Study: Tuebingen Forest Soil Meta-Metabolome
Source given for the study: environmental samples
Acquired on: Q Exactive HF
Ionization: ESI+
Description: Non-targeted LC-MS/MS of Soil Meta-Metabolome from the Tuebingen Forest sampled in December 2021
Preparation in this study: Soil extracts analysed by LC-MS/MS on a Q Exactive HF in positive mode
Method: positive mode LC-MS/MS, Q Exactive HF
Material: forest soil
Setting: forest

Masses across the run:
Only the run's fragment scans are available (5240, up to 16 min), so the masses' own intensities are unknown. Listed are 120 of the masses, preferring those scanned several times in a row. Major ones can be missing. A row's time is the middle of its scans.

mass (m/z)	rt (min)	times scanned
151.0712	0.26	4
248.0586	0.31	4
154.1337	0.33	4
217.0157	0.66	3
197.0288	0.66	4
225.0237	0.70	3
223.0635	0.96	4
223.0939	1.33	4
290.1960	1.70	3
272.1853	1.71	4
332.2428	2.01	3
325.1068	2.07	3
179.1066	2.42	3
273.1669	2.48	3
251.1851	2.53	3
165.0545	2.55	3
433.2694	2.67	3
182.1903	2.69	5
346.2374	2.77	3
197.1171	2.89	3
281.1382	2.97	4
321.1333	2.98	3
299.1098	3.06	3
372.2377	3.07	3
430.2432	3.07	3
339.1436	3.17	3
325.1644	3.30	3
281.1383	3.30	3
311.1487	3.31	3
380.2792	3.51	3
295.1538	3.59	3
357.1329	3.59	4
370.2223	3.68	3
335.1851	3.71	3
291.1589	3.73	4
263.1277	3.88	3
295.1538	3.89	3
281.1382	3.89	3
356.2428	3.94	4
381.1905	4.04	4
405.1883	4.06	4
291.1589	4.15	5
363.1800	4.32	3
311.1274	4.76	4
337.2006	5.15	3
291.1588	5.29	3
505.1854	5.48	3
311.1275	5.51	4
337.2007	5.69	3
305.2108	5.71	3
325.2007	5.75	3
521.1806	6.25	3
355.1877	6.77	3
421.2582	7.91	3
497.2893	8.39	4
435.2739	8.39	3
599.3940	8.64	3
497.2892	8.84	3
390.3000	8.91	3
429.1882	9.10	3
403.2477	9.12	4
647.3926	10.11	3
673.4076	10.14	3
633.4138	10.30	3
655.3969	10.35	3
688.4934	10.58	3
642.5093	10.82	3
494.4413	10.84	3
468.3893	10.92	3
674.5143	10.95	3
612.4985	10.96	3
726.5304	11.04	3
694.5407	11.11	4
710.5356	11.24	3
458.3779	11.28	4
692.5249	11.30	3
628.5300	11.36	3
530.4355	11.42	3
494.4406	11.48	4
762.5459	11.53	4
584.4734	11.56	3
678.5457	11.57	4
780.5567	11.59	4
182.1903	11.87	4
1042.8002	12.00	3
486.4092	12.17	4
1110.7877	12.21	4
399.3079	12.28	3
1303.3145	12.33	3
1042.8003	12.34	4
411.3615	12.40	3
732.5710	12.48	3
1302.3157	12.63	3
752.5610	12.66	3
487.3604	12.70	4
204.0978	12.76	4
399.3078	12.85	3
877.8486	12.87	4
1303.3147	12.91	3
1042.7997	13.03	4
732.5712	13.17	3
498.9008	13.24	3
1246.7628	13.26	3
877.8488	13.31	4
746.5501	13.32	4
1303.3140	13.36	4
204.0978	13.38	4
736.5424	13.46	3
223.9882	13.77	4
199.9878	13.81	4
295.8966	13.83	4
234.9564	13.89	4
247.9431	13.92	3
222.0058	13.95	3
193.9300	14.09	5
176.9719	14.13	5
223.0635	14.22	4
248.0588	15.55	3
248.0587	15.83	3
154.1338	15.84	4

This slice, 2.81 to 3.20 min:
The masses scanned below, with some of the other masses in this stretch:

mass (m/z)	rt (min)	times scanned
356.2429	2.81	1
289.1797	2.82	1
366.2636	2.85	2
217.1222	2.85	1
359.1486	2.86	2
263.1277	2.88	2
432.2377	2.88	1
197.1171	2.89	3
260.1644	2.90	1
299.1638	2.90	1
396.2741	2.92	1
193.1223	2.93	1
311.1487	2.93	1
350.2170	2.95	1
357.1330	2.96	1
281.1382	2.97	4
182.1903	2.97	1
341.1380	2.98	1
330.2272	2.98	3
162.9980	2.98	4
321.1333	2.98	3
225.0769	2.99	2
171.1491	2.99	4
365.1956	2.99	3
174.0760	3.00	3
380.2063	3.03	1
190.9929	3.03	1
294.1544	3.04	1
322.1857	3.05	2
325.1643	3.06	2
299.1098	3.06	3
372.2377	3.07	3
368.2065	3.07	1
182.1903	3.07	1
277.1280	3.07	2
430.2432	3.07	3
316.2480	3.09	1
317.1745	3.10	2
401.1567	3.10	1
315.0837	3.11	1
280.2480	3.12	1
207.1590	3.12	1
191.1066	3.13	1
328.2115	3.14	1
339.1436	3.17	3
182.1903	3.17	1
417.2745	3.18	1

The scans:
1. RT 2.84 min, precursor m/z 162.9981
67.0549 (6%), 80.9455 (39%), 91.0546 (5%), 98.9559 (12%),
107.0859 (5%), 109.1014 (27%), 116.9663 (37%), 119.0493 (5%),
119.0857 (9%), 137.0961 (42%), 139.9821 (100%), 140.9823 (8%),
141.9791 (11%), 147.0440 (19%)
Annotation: Likely inorganic or metal-containing ion. A better scan would help confirm this.

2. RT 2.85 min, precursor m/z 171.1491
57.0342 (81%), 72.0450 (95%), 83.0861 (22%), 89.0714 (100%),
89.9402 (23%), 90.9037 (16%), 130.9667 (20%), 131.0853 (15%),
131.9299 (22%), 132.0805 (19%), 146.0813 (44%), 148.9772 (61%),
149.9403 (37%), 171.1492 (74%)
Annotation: Ion C9H19N2O+, likely [M+H]+ of C9H18N2O; structure open.

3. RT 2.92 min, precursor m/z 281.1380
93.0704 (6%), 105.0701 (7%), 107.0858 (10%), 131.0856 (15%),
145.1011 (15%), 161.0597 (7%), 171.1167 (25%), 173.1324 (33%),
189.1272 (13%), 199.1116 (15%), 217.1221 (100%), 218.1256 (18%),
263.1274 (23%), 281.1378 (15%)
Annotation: Level 3: related to the [M+H]+ ion of Gibberellin A14, C=C1CC23CC1CCC2C1(C)CCC(O)C(C)(C(=O)O)C1C3C(=O)O, with -C5H8 (-68.0626 Da). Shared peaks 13, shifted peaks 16. Formula C15H20O5, [M+H]+. The link is tentative.
Peak formulas, by exact mass:
93.0704 = C7H9+
105.0701 = C8H9+
107.0858 = C8H11+
189.1272 = C13H17O+ loss of C2H4O4
199.1116 = C14H15O+
217.1221 = C14H17O2+ loss of CH2O2 + H2O
263.1274 = C15H19O4+ loss of H2O
281.1378 = precursor

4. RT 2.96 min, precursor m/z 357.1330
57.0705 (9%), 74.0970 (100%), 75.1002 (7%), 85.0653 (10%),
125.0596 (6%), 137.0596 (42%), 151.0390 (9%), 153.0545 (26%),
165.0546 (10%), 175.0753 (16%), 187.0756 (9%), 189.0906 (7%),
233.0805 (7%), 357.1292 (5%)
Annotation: Ion C20H21O6+, likely [M+H]+ of C20H20O6; structure open. Some main peaks are unassigned, so the spectrum may be mixed.

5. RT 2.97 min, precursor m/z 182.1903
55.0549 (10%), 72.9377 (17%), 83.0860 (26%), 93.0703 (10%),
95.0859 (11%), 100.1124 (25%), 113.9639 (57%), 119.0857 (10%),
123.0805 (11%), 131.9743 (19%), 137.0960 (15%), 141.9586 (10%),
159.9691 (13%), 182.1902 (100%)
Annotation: Best ion formula, uncertain: C12H24N+.

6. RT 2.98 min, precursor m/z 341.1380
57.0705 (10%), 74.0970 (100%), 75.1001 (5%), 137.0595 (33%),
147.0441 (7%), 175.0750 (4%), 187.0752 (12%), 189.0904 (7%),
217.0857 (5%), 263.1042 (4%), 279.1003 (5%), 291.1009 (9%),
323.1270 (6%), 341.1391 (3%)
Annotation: Composition C20H21O5+; not identified further. Some main peaks are unassigned, so the spectrum may be mixed.

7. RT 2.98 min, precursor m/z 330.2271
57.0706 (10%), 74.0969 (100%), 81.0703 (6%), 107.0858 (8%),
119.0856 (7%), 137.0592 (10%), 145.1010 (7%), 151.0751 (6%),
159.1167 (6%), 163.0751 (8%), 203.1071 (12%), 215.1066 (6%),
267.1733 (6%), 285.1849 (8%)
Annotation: Best ion formula, uncertain: C17H32NO5+.
Peak formulas, by exact mass:
57.0706 = C4H9+
74.0969 = C4H12N+
81.0703 = C6H9+
107.0858 = C8H11+
119.0856 = C9H11+
137.0592 = C8H9O2+
151.0751 = C9H11O2+
163.0751 = C10H11O2+

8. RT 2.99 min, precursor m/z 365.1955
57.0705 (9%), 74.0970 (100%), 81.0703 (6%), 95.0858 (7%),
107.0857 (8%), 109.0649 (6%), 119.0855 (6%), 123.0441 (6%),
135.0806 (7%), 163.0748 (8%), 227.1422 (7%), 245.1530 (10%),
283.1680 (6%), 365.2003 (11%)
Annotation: Ion C20H29O6+, likely [M+H]+ of C20H28O6; structure open. Some main peaks are unassigned, so the spectrum may be mixed.

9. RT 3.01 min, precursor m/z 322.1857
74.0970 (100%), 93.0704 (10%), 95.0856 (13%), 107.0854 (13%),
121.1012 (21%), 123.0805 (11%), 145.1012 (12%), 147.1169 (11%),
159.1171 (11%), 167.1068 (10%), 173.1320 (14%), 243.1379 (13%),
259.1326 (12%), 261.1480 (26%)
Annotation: Best ion formula, uncertain: C14H28NO7+. This spectrum alone may not be enough to confirm it.
Peak formulas, by exact mass:
93.0704 = C7H9+
95.0856 = C7H11+
107.0854 = C8H11+
123.0805 = C8H11O+
167.1068 = C10H15O2+

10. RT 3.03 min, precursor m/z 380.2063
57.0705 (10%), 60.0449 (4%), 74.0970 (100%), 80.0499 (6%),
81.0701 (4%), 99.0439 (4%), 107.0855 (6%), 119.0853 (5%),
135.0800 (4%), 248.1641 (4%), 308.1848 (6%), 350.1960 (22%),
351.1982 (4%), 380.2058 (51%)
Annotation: Best ion formula, uncertain: C20H30NO6+.
Peak formulas, by exact mass:
57.0705 = C4H9+
60.0449 = C2H6NO+
74.0970 = C4H12N+
80.0499 = C5H6N+
107.0855 = C8H11+
119.0853 = C9H11+
248.1641 = C15H22NO2+
350.1960 = C19H28NO5+ loss of CH2O
380.2058 = precursor

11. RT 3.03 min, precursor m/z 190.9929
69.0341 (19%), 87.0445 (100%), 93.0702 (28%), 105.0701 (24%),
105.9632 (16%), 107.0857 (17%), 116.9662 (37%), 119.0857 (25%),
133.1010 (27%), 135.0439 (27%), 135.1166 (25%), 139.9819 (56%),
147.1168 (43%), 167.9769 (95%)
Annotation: Likely inorganic or metal-containing ion. A better scan would help confirm this.

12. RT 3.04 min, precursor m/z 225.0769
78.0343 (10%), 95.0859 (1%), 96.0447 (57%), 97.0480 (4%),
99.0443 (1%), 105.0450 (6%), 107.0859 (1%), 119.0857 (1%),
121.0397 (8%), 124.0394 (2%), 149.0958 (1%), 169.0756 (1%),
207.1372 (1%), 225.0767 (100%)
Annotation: Ion C12H9N4O+, likely [M+H]+ of C12H8N4O; structure open.

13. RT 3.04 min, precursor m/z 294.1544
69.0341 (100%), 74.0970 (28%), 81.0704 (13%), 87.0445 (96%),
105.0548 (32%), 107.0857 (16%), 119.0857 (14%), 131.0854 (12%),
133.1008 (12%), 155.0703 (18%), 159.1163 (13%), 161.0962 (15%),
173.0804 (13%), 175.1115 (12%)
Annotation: Composition C12H24NO7+; not identified further.
Peak formulas, by exact mass:
69.0341 = C4H5O+
81.0704 = C6H9+
87.0445 = C4H7O2+
105.0548 = C4H9O3+
107.0857 = C8H11+
119.0857 = C9H11+
155.0703 = C8H11O3+
161.0962 = C11H13O+
173.0804 = C8H13O4+

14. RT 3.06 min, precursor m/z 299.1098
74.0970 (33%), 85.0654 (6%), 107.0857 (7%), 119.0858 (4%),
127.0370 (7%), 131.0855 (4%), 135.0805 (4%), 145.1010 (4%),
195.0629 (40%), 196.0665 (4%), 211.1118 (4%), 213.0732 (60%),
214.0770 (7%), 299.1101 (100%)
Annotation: Ion C12H20NaO7+, likely [M+Na]+ of C12H20O7; structure open.
Ranked candidates for C12H20O7 [M+Na]+:
3R-[3R-(3R-Hydroxybutyryloxy)-butyryloxy)buteric acid, CC(O)CC(=O)OC(C)CC(=O)OC(C)CC(=O)O (0.29)
none of these (0.71)
Peak formulas, by exact mass:
85.0654 = C5H9O+
107.0857 = C8H11+
119.0858 = C9H11+
127.0370 = C4H8NaO3+
135.0805 = C9H11O+
195.0629 = C8H12NaO4+
213.0732 = C8H14NaO5+ loss of C4H6O2
299.1101 = precursor

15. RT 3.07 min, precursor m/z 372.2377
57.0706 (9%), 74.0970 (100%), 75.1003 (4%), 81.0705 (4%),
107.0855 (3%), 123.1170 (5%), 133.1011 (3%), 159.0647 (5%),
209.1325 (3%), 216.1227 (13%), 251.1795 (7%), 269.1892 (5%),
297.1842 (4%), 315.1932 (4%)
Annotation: Best ion formula, uncertain: C19H34NO6+. A better scan would help confirm this.
Peak formulas, by exact mass:
57.0706 = C4H9+
74.0970 = C4H12N+
123.1170 = C9H15+
159.0647 = C7H11O4+
216.1227 = C10H18NO4+

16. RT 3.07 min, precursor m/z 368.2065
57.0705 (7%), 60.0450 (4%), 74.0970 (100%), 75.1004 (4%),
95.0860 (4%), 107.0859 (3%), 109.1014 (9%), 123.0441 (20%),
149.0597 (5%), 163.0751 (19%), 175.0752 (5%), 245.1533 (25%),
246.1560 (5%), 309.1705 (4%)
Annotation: Composition C19H30NO6+; not identified further.
Peak formulas, by exact mass:
57.0705 = C4H9+
109.1014 = C8H13+
123.0441 = C7H7O2+
149.0597 = C9H9O2+
163.0751 = C10H11O2+
175.0752 = C11H11O2+
245.1533 = C16H21O2+
309.1705 = C17H25O5+ loss of C2H5NO

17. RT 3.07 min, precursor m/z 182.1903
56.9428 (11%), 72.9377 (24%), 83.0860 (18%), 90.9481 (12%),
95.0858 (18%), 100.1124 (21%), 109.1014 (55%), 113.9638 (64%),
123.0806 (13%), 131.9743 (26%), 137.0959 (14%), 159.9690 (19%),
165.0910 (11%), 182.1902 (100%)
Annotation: Composition C12H24N+; not identified further.

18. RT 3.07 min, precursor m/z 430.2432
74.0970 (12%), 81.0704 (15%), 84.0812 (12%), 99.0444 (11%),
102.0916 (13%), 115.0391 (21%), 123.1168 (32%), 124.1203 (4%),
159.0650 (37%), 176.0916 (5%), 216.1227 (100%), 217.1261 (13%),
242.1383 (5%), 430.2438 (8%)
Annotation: Likely COC(=O)CCC(=O)OCCN1C(C)(C)CC(OC(=O)CCC(=O)OC)CC1(C)C (C21H35NO8, [M+H]+).
Ranked candidates for C21H35NO8 [M+H]+:
COC(=O)CCC(=O)OCCN1C(C)(C)CC(OC(=O)CCC(=O)OC)CC1(C)C (0.78)
none of these (0.22)
Peak formulas, by exact mass:
74.0970 = C4H12N+
81.0704 = C6H9+
84.0812 = C5H10N+ tetrahydropyridinium (piperidine type)
99.0444 = C5H7O2+
102.0916 = C5H12NO+
115.0391 = C5H7O3+ (piece *C(=O)CCC(=O)OC)
123.1168 = C9H15+
159.0650 = C7H11O4+ (piece *CCOC(=O)CCC(=O)OC)
176.0916 = C7H14NO4+
216.1227 = C10H18NO4+
242.1383 = C12H20NO4+
430.2438 = precursor

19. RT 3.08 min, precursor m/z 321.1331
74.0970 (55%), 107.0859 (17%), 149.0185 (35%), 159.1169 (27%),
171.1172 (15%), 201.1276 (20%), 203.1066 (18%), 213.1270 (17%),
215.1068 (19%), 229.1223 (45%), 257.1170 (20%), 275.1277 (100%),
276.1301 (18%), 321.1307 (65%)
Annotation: Losses from the precursor: CH2O2 to 275.1277, CH2O2 + H2O to 257.1170. By mass alone: 107.0859 C8H11+, 74.0970 C4H12N+.

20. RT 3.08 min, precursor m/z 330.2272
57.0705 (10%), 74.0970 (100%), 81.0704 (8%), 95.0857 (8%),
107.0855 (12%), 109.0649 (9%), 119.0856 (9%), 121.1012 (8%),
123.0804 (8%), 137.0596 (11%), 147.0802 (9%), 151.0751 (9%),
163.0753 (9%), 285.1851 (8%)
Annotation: Best ion formula, uncertain: C17H32NO5+.
Peak formulas, by exact mass:
57.0705 = C4H9+
81.0704 = C6H9+
95.0857 = C7H11+
107.0855 = C8H11+
109.0649 = C7H9O+
119.0856 = C9H11+
123.0804 = C8H11O+
137.0596 = C8H9O2+
151.0751 = C9H11O2+
163.0753 = C10H11O2+

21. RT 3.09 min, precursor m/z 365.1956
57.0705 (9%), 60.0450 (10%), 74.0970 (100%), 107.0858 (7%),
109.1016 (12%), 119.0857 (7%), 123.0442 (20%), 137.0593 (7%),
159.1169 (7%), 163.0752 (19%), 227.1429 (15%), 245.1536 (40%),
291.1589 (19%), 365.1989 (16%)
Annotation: Ion C20H29O6+, likely [M+H]+ of C20H28O6; structure open.
Peak formulas, by exact mass:
57.0705 = C4H9+
107.0858 = C8H11+
109.1016 = C8H13+
119.0857 = C9H11+
123.0442 = C7H7O2+
137.0593 = C8H9O2+
163.0752 = C10H11O2+
227.1429 = C16H19O+
245.1536 = C16H21O2+
291.1589 = C17H23O4+ loss of C3H6O2
365.1989 = precursor

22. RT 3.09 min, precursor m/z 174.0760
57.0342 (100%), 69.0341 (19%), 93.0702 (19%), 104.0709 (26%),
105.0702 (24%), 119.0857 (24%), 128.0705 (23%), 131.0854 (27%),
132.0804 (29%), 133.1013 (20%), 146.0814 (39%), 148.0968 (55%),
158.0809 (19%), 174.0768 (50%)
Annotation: Best ion formula, uncertain: C7H12NO4+.

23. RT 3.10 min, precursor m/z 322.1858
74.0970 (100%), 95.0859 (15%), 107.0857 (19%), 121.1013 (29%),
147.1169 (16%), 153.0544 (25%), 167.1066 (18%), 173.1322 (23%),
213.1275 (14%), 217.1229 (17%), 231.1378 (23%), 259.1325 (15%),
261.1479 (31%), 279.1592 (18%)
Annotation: Best ion formula, uncertain: C14H28NO7+. This spectrum alone may not be enough to confirm it.
Peak formulas, by exact mass:
95.0859 = C7H11+
107.0857 = C8H11+
153.0544 = C8H9O3+
167.1066 = C10H15O2+

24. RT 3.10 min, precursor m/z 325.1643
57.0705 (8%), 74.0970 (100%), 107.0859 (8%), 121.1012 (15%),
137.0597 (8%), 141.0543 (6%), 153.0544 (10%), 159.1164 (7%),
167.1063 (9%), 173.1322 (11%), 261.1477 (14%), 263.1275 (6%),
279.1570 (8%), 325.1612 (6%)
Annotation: Ion C17H25O6+, likely [M+H]+ of C17H24O6; structure open. Some main peaks are unassigned, so the spectrum may be mixed.

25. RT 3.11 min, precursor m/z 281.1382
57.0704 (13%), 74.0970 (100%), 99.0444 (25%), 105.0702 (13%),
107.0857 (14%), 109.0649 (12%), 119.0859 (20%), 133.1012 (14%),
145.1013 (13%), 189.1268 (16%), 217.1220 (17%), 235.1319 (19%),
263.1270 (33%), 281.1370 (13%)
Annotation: Ion C15H21O5+, likely [M+H]+ of C15H20O5; structure open.
Peak formulas, by exact mass:
57.0704 = C4H9+
99.0444 = C5H7O2+
105.0702 = C8H9+
107.0857 = C8H11+
109.0649 = C7H9O+
119.0859 = C9H11+
189.1268 = C13H17O+ loss of C2H4O4
217.1220 = C14H17O2+ loss of CH2O2 + H2O
281.1370 = precursor

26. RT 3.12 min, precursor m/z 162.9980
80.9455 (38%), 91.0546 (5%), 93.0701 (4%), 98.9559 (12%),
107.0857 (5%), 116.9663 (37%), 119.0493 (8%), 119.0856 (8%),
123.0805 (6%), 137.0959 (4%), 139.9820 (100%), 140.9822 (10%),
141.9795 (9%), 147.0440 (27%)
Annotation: Likely inorganic or metal-containing ion. A better scan would help confirm this.

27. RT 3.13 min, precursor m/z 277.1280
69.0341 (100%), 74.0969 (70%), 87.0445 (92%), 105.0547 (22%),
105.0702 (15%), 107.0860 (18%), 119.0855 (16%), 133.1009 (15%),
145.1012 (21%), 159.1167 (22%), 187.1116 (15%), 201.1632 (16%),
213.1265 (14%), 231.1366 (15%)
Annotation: Elutes with scan 14, and the two masses fit one molecule, C12H20O7, as [M+Na]+ there and [M+H]+ here. Tentatively 3R-[3R-(3R-Hydroxybutyryloxy)-butyryloxy)buteric acid, CC(O)CC(=O)OC(C)CC(=O)OC(C)CC(=O)O or a related isomer (C12H20O7, [M+H]+).
Ranked candidates for C12H20O7 [M+H]+:
3R-[3R-(3R-Hydroxybutyryloxy)-butyryloxy)buteric acid, CC(O)CC(=O)OC(C)CC(=O)OC(C)CC(=O)O (0.29)
none of these (0.71)
Peak formulas, by exact mass:
69.0341 = C4H5O+
87.0445 = C4H7O2+
105.0547 = C4H9O3+
105.0702 = C8H9+
107.0860 = C8H11+
119.0855 = C9H11+

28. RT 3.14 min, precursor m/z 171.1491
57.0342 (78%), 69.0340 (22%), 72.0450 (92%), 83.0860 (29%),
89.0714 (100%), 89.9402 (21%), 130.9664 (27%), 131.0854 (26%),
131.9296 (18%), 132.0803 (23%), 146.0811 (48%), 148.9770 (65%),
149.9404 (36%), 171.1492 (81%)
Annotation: Ion C9H19N2O+, likely [M+H]+ of C9H18N2O; structure open.

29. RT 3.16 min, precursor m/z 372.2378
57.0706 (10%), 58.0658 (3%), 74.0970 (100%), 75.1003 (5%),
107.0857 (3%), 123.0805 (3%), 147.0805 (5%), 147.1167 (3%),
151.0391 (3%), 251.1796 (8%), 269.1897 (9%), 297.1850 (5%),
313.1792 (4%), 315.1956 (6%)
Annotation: Best ion formula, uncertain: C19H34NO6+. A better scan would help confirm this.
Peak formulas, by exact mass:
57.0706 = C4H9+
74.0970 = C4H12N+

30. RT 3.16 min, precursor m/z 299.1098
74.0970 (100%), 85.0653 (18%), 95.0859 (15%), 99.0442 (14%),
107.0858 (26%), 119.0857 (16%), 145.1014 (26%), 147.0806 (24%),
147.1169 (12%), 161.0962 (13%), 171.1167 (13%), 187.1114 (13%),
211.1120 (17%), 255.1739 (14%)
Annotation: Comes out with scan 27, and together they fit one molecule, C12H20O7, as [M+H]+ there and [M+Na]+ here. That would make the ion C12H20NaO7+.
Ranked candidates for C12H20O7 [M+Na]+:
3R-[3R-(3R-Hydroxybutyryloxy)-butyryloxy)buteric acid, CC(O)CC(=O)OC(C)CC(=O)OC(C)CC(=O)O (0.26)
none of these (0.74)
Peak formulas, by exact mass:
85.0653 = C5H9O+
95.0859 = C7H11+
99.0442 = C5H7O2+
107.0858 = C8H11+
119.0857 = C9H11+
161.0962 = C11H13O+

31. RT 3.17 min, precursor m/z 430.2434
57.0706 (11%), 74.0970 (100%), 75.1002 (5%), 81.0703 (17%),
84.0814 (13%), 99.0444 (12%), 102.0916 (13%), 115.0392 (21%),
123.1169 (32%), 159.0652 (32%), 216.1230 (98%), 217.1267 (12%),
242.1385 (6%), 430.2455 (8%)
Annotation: Tentatively COC(=O)CCC(=O)OCCN1C(C)(C)CC(OC(=O)CCC(=O)OC)CC1(C)C or a related isomer (C21H35NO8, [M+H]+).
Peak formulas, by exact mass:
57.0706 = C4H9+
74.0970 = C4H12N+
81.0703 = C6H9+
84.0814 = C5H10N+
99.0444 = C5H7O2+
102.0916 = C5H12NO+
115.0392 = C5H7O3+
123.1169 = C9H15+
159.0652 = C7H11O4+
216.1230 = C10H18NO4+
242.1385 = C12H20NO4+
430.2455 = precursor

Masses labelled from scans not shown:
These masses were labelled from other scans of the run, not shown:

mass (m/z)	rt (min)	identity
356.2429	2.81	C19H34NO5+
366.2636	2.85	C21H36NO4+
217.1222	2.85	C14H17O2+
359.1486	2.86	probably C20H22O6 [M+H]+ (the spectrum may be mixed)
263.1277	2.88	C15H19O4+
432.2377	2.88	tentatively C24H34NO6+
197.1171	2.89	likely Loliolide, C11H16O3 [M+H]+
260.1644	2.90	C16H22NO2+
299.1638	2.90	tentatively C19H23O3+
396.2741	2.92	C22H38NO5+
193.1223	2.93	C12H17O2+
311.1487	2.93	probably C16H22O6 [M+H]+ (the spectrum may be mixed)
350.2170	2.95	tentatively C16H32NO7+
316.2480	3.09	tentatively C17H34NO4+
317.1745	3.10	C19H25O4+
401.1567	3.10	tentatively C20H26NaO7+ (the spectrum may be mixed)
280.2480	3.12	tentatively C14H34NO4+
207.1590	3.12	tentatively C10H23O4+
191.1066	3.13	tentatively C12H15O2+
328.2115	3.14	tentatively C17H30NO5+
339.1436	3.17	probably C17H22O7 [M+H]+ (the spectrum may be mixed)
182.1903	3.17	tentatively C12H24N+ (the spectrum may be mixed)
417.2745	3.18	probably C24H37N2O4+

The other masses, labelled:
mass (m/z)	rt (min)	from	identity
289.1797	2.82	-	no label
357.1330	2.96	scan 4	probably C20H20O6 [M+H]+ (the spectrum may be mixed)
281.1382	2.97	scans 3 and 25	probably C15H20O5 [M+H]+
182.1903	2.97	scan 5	tentatively C12H24N+
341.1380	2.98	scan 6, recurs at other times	probably C20H21O5+ (the spectrum may be mixed) (perhaps background, or a peak's tail)
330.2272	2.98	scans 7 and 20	tentatively C17H32NO5+
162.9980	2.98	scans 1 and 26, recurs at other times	probably an inorganic or metal-containing ion (perhaps background, or a peak's tail)
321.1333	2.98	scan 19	no label
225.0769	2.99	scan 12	probably C12H8N4O [M+H]+
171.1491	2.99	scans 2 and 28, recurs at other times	probably C9H18N2O [M+H]+ (perhaps background, or a peak's tail)
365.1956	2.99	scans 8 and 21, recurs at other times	probably C20H28O6 [M+H]+ (the spectrum may be mixed) (perhaps background, or a peak's tail)
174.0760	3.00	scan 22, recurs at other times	tentatively C7H12NO4+ (perhaps background, or a peak's tail)
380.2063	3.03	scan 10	tentatively C20H30NO6+
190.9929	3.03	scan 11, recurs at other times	probably an inorganic or metal-containing ion (perhaps background, or a peak's tail)
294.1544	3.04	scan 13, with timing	probably [M+NH4]+ of the molecule that gives 277.1280 (C12H20O7)
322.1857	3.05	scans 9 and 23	tentatively C14H28NO7+
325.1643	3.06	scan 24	probably C17H24O6 [M+H]+ (the spectrum may be mixed)
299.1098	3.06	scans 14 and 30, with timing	probably [M+Na]+ of the molecule that gives 277.1280 (C12H20O7)
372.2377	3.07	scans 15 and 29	tentatively C19H34NO6+
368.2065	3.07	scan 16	C19H30NO6+
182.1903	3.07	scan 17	probably C12H24N+
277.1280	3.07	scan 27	tentatively 3R-[3R-(3R-Hydroxybutyryloxy)-butyryloxy)buteric acid or an isomer, C12H20O7 [M+H]+
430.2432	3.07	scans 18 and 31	likely COC(=O)CCC(=O)OCCN1C(C)(C)CC(OC(=O)CCC(=O)OC)CC1(C)C, C21H35NO8 [M+H]+, usually a lab contaminant
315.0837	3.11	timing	probably [M+K]+ of the molecule that gives 277.1280 (C12H20O7)

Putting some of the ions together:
- At 3.07 min, 4 masses probably come from one molecule, tentatively 3R-[3R-(3R-Hydroxybutyryloxy)-butyryloxy)buteric acid or an isomer (C12H20O7): 277.1280 [M+H]+, 299.1098 [M+Na]+, 294.1544 [M+NH4]+ and 315.0837 [M+K]+.